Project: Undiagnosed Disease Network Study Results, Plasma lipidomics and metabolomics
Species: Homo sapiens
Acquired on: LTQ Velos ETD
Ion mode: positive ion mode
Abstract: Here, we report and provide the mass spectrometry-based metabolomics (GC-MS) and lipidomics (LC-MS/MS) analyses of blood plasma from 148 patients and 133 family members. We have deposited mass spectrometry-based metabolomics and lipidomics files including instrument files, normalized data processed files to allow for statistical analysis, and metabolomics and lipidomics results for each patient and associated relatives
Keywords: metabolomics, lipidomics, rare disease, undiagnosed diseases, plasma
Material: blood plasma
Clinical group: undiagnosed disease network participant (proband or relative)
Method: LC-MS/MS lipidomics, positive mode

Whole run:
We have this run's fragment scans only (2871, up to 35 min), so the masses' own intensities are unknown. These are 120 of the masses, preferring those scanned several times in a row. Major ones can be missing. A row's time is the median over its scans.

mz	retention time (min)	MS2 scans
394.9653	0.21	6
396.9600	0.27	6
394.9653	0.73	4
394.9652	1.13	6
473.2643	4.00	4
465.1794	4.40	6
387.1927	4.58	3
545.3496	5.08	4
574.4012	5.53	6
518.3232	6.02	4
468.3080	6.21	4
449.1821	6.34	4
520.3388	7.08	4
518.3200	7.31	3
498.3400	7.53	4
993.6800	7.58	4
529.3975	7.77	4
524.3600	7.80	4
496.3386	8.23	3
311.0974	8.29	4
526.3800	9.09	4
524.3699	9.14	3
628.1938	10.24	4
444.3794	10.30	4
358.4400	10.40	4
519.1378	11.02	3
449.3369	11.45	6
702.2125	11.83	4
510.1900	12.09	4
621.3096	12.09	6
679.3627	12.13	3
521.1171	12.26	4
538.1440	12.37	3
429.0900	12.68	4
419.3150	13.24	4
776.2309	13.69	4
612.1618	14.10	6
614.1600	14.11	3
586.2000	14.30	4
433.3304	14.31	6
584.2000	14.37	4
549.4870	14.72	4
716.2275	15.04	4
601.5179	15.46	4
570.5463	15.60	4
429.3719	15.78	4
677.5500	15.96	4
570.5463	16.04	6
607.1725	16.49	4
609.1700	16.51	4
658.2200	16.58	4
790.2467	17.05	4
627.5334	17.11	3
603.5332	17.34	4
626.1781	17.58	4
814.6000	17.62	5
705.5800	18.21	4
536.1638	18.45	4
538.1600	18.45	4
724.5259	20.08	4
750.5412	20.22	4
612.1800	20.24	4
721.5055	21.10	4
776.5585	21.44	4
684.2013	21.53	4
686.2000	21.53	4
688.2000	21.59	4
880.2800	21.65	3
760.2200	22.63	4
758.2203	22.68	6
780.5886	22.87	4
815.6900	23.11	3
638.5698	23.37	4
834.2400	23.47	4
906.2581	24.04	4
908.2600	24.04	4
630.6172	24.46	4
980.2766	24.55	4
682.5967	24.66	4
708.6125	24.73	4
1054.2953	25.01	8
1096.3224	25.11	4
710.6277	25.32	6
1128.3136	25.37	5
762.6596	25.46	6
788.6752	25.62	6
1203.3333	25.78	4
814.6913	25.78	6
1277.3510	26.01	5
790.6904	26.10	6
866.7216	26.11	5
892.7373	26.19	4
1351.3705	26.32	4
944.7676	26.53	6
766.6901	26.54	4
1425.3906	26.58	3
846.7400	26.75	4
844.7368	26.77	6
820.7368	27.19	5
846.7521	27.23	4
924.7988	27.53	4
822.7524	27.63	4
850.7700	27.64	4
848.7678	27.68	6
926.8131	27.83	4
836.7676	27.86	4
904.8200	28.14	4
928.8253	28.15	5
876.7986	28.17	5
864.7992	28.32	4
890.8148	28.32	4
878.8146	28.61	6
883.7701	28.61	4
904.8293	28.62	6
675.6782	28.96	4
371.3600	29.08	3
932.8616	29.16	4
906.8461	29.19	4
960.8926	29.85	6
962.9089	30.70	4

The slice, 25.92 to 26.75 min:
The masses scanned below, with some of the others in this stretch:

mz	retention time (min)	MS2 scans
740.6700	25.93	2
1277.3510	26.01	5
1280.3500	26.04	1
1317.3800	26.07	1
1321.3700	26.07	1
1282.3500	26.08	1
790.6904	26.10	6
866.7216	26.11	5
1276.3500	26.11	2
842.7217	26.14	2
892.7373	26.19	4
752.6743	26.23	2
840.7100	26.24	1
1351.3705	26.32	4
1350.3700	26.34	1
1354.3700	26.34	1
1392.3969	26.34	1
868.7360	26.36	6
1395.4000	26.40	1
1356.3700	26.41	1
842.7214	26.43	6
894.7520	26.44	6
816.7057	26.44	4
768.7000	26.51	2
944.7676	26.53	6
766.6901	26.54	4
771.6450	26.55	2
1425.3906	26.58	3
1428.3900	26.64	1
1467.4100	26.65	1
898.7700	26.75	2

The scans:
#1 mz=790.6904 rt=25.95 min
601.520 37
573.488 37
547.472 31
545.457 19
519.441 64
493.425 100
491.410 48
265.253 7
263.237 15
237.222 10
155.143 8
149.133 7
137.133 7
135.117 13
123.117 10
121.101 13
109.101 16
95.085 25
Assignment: [M+NH4]+ of TG 46:3, C49H88O6 (rule-based lipid annotation).
Peak formulas, by exact mass: 95.085 C7H11+; 109.101 C8H13+; 121.101 C9H13+; 123.117 C9H15+; 135.117 C10H15+; 137.133 C10H17+; 149.133 C11H17+; 155.143 C10H19O+; 237.222 C16H29O+; 263.237 C18H31O+; 265.253 C18H33O+; 491.410 C31H55O4+; 493.425 C31H57O4+; 519.441 C33H59O4+; 545.457 C35H61O4+; 547.472 C35H63O4+; 573.488 C37H65O4+; 601.520 C39H69O4+

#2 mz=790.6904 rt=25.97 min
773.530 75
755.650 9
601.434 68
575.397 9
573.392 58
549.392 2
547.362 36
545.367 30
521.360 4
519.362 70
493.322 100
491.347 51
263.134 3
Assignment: The ion is C49H92NO6+. This scan alone may not settle the call. Some main peaks are unassigned, so the spectrum may be mixed.

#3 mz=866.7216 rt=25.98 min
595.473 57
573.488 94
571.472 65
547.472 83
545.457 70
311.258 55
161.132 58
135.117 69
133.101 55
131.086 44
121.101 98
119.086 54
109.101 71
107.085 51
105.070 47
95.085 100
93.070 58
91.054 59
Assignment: [M+NH4]+ of TG 52:7, C55H92O6 (rule-based lipid annotation).
Peak formulas, by exact mass: 91.054 C7H7+; 93.070 C7H9+; 95.085 C7H11+; 105.070 C8H9+; 107.085 C8H11+; 109.101 C8H13+; 119.086 C9H11+; 121.101 C9H13+; 131.086 C10H11+; 133.101 C10H13+; 135.117 C10H15+; 161.132 C12H17+; 311.258 C19H35O3+; 545.457 C35H61O4+; 547.472 C35H63O4+; 571.472 C37H63O4+; 573.488 C37H65O4+; 595.473 C39H63O4+

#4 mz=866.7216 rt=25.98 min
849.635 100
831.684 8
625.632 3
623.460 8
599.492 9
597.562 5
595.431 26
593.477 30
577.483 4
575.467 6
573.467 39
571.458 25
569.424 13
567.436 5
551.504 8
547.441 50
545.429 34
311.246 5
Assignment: Tentative composition C55H96NO6+. Some main peaks are unassigned, so the spectrum may be mixed.

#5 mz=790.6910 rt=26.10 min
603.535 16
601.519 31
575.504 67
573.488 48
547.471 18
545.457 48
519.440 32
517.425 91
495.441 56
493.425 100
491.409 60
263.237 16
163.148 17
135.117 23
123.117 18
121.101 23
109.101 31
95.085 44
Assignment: Lipid: TG 46:3 (C49H88O6, [M+NH4]+). Sum composition; the individual chains are not resolved.
Peak formulas, by exact mass: 95.085 C7H11+; 109.101 C8H13+; 121.101 C9H13+; 123.117 C9H15+; 135.117 C10H15+; 163.148 C12H19+; 263.237 C18H31O+; 491.409 C31H55O4+; 493.425 C31H57O4+; 495.441 C31H59O4+; 517.425 C33H57O4+; 519.440 C33H59O4+; 545.457 C35H61O4+; 547.471 C35H63O4+; 573.488 C37H65O4+; 575.504 C37H67O4+; 601.519 C39H69O4+; 603.535 C39H71O4+

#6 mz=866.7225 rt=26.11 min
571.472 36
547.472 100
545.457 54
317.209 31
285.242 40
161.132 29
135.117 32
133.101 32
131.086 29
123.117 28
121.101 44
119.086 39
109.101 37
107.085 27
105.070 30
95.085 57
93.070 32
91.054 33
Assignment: Lipid: TG 52:7 (C55H92O6, [M+NH4]+).
Peak formulas, by exact mass: 91.054 C7H7+; 93.070 C7H9+; 95.085 C7H11+; 105.070 C8H9+; 107.085 C8H11+; 109.101 C8H13+; 119.086 C9H11+; 121.101 C9H13+; 123.117 C9H15+; 131.086 C10H11+; 133.101 C10H13+; 135.117 C10H15+; 161.132 C12H17+; 285.242 C17H33O3+; 545.457 C35H61O4+; 547.472 C35H63O4+; 571.472 C37H63O4+

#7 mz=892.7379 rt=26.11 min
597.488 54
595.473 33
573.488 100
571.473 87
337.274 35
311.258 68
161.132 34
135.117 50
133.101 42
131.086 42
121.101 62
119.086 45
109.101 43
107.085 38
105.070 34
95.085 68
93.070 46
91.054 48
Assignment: Lipid: TG 54:8 (C57H94O6, [M+NH4]+).
Peak formulas, by exact mass: 91.054 C7H7+; 93.070 C7H9+; 95.085 C7H11+; 105.070 C8H9+; 107.085 C8H11+; 109.101 C8H13+; 119.086 C9H11+; 121.101 C9H13+; 131.086 C10H11+; 133.101 C10H13+; 135.117 C10H15+; 161.132 C12H17+; 311.258 C19H35O3+; 337.274 C21H37O3+; 571.473 C37H63O4+; 573.488 C37H65O4+; 595.473 C39H63O4+; 597.488 C39H65O4+

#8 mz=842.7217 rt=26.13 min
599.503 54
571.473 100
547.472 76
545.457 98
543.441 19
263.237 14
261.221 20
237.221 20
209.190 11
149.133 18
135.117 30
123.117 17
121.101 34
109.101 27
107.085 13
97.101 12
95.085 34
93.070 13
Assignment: triacylglycerol; TG 50:5; C53H92O6; [M+NH4]+.
Peak formulas, by exact mass: 93.070 C7H9+; 95.085 C7H11+; 97.101 C7H13+; 107.085 C8H11+; 109.101 C8H13+; 121.101 C9H13+; 123.117 C9H15+; 135.117 C10H15+; 149.133 C11H17+; 209.190 C14H25O+; 237.221 C16H29O+; 261.221 C18H29O+; 263.237 C18H31O+; 543.441 C35H59O4+; 545.457 C35H61O4+; 547.472 C35H63O4+; 571.473 C37H63O4+; 599.503 C39H67O4+

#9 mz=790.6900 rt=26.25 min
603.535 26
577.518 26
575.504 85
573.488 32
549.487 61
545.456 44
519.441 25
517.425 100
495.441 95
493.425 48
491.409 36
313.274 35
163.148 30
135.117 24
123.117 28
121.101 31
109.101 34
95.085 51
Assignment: [M+NH4]+ of TG 46:3, C49H88O6 (rule-based lipid annotation). Only the total of carbons and double bonds is known.
Peak formulas, by exact mass: 95.085 C7H11+; 109.101 C8H13+; 121.101 C9H13+; 123.117 C9H15+; 135.117 C10H15+; 163.148 C12H19+; 313.274 C19H37O3+; 491.409 C31H55O4+; 493.425 C31H57O4+; 495.441 C31H59O4+; 517.425 C33H57O4+; 519.441 C33H59O4+; 545.456 C35H61O4+; 549.487 C35H65O4+; 573.488 C37H65O4+; 575.504 C37H67O4+; 577.518 C37H69O4+; 603.535 C39H71O4+

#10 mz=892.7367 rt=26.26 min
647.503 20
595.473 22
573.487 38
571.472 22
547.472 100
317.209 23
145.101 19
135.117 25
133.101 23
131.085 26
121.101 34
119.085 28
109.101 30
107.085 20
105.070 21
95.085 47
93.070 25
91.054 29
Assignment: Lipid: TG 54:8 (C57H94O6, [M+NH4]+).
Peak formulas, by exact mass: 91.054 C7H7+; 93.070 C7H9+; 95.085 C7H11+; 105.070 C8H9+; 107.085 C8H11+; 109.101 C8H13+; 119.085 C9H11+; 121.101 C9H13+; 131.085 C10H11+; 133.101 C10H13+; 135.117 C10H15+; 145.101 C11H13+; 547.472 C35H63O4+; 571.472 C37H63O4+; 573.487 C37H65O4+; 595.473 C39H63O4+; 647.503 C43H67O4+

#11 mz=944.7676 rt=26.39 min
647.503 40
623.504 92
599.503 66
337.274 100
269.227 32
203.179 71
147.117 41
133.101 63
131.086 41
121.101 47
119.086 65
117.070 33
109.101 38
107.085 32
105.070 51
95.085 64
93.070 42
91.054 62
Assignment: triacylglycerol; TG 58:10; C61H98O6; [M+NH4]+.
Peak formulas, by exact mass: 91.054 C7H7+; 93.070 C7H9+; 95.085 C7H11+; 105.070 C8H9+; 107.085 C8H11+; 109.101 C8H13+; 117.070 C9H9+; 119.086 C9H11+; 121.101 C9H13+; 131.086 C10H11+; 133.101 C10H13+; 147.117 C11H15+; 203.179 C15H23+; 269.227 C20H29+; 337.274 C21H37O3+; 599.503 C39H67O4+; 623.504 C41H67O4+; 647.503 C43H67O4+

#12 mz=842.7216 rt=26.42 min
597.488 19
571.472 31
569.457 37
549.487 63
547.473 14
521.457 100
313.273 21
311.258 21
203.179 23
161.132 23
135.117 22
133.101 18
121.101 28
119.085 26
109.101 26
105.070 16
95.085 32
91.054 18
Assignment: Lipid: TG 50:5 (C53H92O6, [M+NH4]+). Sum composition; the individual chains are not resolved.
Peak formulas, by exact mass: 91.054 C7H7+; 95.085 C7H11+; 105.070 C8H9+; 109.101 C8H13+; 119.085 C9H11+; 121.101 C9H13+; 133.101 C10H13+; 135.117 C10H15+; 161.132 C12H17+; 203.179 C15H23+; 311.258 C19H35O3+; 313.273 C19H37O3+; 521.457 C33H61O4+; 547.473 C35H63O4+; 549.487 C35H65O4+; 569.457 C37H61O4+; 571.472 C37H63O4+; 597.488 C39H65O4+

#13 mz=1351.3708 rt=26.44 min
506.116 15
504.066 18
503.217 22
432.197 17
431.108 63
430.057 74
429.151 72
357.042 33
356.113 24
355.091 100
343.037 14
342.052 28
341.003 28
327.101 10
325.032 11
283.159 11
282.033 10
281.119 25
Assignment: Likely siloxane background ion. This scan alone may not settle the call.

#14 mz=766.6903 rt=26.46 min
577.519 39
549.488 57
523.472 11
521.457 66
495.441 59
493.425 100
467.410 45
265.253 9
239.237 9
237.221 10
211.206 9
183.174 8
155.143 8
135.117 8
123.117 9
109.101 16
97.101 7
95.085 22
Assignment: Level 3: TG 44:1 | C47H88O6 | [M+NH4]+. Sum composition; the individual chains are not resolved.
Peak formulas, by exact mass: 95.085 C7H11+; 97.101 C7H13+; 109.101 C8H13+; 123.117 C9H15+; 135.117 C10H15+; 155.143 C10H19O+; 183.174 C12H23O+; 211.206 C14H27O+; 237.221 C16H29O+; 239.237 C16H31O+; 265.253 C18H33O+; 467.410 C29H55O4+; 493.425 C31H57O4+; 495.441 C31H59O4+; 521.457 C33H61O4+; 523.472 C33H63O4+; 549.488 C35H65O4+; 577.519 C37H69O4+

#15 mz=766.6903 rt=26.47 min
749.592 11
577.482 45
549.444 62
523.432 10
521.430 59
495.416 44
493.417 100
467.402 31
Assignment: The ion is C47H92NO6+. Some main peaks are unassigned, so the spectrum may be mixed.

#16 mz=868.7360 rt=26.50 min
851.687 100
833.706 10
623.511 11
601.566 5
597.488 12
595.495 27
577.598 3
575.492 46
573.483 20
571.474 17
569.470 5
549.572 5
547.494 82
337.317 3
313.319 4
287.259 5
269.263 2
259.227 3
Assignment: Tentative composition C55H98NO6+.
Peak formulas, by exact mass: 287.259 C17H35O3+; 547.494 C32H67O6+; 575.492 C36H65NO4+•; 595.495 C36H67O6+; 597.488 C39H65O4+; 623.511 C37H69NO6+•

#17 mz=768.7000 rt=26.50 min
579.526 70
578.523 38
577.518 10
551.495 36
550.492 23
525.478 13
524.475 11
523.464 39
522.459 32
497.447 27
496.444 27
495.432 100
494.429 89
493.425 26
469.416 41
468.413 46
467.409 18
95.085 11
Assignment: Tentative composition C47H92NO6+. The selected precursor is its M+2 isotope peak.

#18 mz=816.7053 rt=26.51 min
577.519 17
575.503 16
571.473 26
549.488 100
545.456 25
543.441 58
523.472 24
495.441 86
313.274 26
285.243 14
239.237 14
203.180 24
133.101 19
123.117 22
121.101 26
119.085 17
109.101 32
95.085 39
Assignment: Lipid: TG 48:4 (C51H90O6, [M+NH4]+).
Peak formulas, by exact mass: 95.085 C7H11+; 109.101 C8H13+; 119.085 C9H11+; 121.101 C9H13+; 123.117 C9H15+; 133.101 C10H13+; 203.180 C15H23+; 239.237 C16H31O+; 313.274 C19H37O3+; 495.441 C31H59O4+; 523.472 C33H63O4+; 543.441 C35H59O4+; 545.456 C35H61O4+; 549.488 C35H65O4+; 571.473 C37H63O4+; 575.503 C37H67O4+; 577.519 C37H69O4+

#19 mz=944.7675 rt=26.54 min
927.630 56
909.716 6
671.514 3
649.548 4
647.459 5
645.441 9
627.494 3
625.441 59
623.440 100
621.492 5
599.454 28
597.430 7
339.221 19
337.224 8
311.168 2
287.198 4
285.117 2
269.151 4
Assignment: Tentative composition C61H102NO6+. Some main peaks are unassigned, so the spectrum may be mixed.

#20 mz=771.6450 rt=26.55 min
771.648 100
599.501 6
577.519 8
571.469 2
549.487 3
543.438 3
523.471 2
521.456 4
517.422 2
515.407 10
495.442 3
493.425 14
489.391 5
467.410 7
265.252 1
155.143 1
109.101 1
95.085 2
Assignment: Elutes with scan 14, and together they fit one molecule, C47H88O6, as [M+NH4]+ there and [M+Na]+ here. The ion is then C47H88NaO6+.
Peak formulas, by exact mass: 95.085 C7H11+; 109.101 C8H13+; 155.143 C10H19O+; 265.252 C18H33O+; 467.410 C29H55O4+; 489.391 C29H54NaO4+; 493.425 C31H57O4+; 495.442 C31H59O4+; 515.407 C31H56NaO4+; 517.422 C31H58NaO4+; 521.456 C33H61O4+; 543.438 C33H60NaO4+; 549.487 C35H65O4+; 571.469 C35H64NaO4+; 599.501 C37H68NaO4+; 771.648 C47H88NaO6+ precursor

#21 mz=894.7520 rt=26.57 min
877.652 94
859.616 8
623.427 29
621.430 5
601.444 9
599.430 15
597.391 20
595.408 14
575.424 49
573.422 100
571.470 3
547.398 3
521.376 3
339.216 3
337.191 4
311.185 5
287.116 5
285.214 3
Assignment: Tentative composition C57H100NO6+. Some main peaks are unassigned, so the spectrum may be mixed.

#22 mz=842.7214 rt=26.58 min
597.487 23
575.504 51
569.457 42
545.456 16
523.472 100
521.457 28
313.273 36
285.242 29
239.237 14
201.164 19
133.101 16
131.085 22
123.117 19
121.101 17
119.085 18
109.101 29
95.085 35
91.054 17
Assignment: triacylglycerol; TG 50:5; C53H92O6; [M+NH4]+. Sum composition; the individual chains are not resolved.
Peak formulas, by exact mass: 91.054 C7H7+; 95.085 C7H11+; 109.101 C8H13+; 119.085 C9H11+; 121.101 C9H13+; 123.117 C9H15+; 131.085 C10H11+; 133.101 C10H13+; 201.164 C15H21+; 239.237 C16H31O+; 285.242 C17H33O3+; 313.273 C19H37O3+; 521.457 C33H61O4+; 523.472 C33H63O4+; 545.456 C35H61O4+; 569.457 C37H61O4+; 575.504 C37H67O4+; 597.487 C39H65O4+

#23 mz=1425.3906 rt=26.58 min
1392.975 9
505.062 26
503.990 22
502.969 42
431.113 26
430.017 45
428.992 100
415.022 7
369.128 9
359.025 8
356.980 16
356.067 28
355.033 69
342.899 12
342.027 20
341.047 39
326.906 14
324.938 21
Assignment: Likely siloxane background ion. This scan alone may not settle the call.

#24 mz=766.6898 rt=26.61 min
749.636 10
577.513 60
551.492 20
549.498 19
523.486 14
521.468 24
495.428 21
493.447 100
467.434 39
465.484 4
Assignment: Tentative composition C47H92NO6+. This scan alone may not settle the call.

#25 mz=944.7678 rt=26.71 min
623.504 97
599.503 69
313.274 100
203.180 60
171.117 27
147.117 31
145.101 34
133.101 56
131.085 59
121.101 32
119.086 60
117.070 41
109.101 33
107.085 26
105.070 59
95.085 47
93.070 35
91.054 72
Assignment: Level 3: TG 58:10 | C61H98O6 | [M+NH4]+. Only the total of carbons and double bonds is known.
Peak formulas, by exact mass: 91.054 C7H7+; 93.070 C7H9+; 95.085 C7H11+; 105.070 C8H9+; 107.085 C8H11+; 109.101 C8H13+; 117.070 C9H9+; 119.086 C9H11+; 121.101 C9H13+; 131.085 C10H11+; 133.101 C10H13+; 145.101 C11H13+; 147.117 C11H15+; 171.117 C13H15+; 203.180 C15H23+; 313.274 C19H37O3+; 599.503 C39H67O4+; 623.504 C41H67O4+

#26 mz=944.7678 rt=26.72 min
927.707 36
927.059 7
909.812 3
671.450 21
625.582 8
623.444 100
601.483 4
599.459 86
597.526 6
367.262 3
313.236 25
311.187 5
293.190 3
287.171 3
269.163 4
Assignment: Tentative composition C61H102NO6+. Some main peaks are unassigned, so the spectrum may be mixed.

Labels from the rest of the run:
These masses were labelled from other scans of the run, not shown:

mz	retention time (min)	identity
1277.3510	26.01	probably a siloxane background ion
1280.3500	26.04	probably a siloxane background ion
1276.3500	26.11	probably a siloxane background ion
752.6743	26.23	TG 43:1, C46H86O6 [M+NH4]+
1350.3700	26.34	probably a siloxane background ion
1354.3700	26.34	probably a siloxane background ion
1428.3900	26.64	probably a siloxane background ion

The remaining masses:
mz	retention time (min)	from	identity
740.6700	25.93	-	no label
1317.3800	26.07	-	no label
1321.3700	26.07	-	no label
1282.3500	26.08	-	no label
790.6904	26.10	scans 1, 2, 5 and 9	TG 46:3, C49H88O6 [M+NH4]+
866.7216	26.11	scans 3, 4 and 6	TG 52:7, C55H92O6 [M+NH4]+
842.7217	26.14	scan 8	TG 50:5, C53H92O6 [M+NH4]+
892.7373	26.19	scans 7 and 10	TG 54:8, C57H94O6 [M+NH4]+
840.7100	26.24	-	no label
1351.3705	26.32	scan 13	probably a siloxane background ion
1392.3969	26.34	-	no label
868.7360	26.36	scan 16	tentatively C55H98NO6+
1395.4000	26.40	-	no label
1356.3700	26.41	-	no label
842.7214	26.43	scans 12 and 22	TG 50:5, C53H92O6 [M+NH4]+
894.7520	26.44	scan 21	tentatively C57H100NO6+ (the spectrum may be mixed)
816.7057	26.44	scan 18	TG 48:4, C51H90O6 [M+NH4]+
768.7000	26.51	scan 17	perhaps an isotope peak of C47H92NO6+
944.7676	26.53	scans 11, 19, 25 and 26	TG 58:10, C61H98O6 [M+NH4]+
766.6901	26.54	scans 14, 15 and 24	TG 44:1, C47H88O6 [M+NH4]+
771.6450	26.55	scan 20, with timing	probably [M+Na]+ of the molecule that gives 766.6901 (TG 44:1)
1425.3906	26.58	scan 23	probably a siloxane background ion
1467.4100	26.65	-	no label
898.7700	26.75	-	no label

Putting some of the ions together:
- At 26.54 min, 2 masses probably come from one molecule, TG 44:1 (C47H88O6): 766.6901 [M+NH4]+ and 771.6450 [M+Na]+.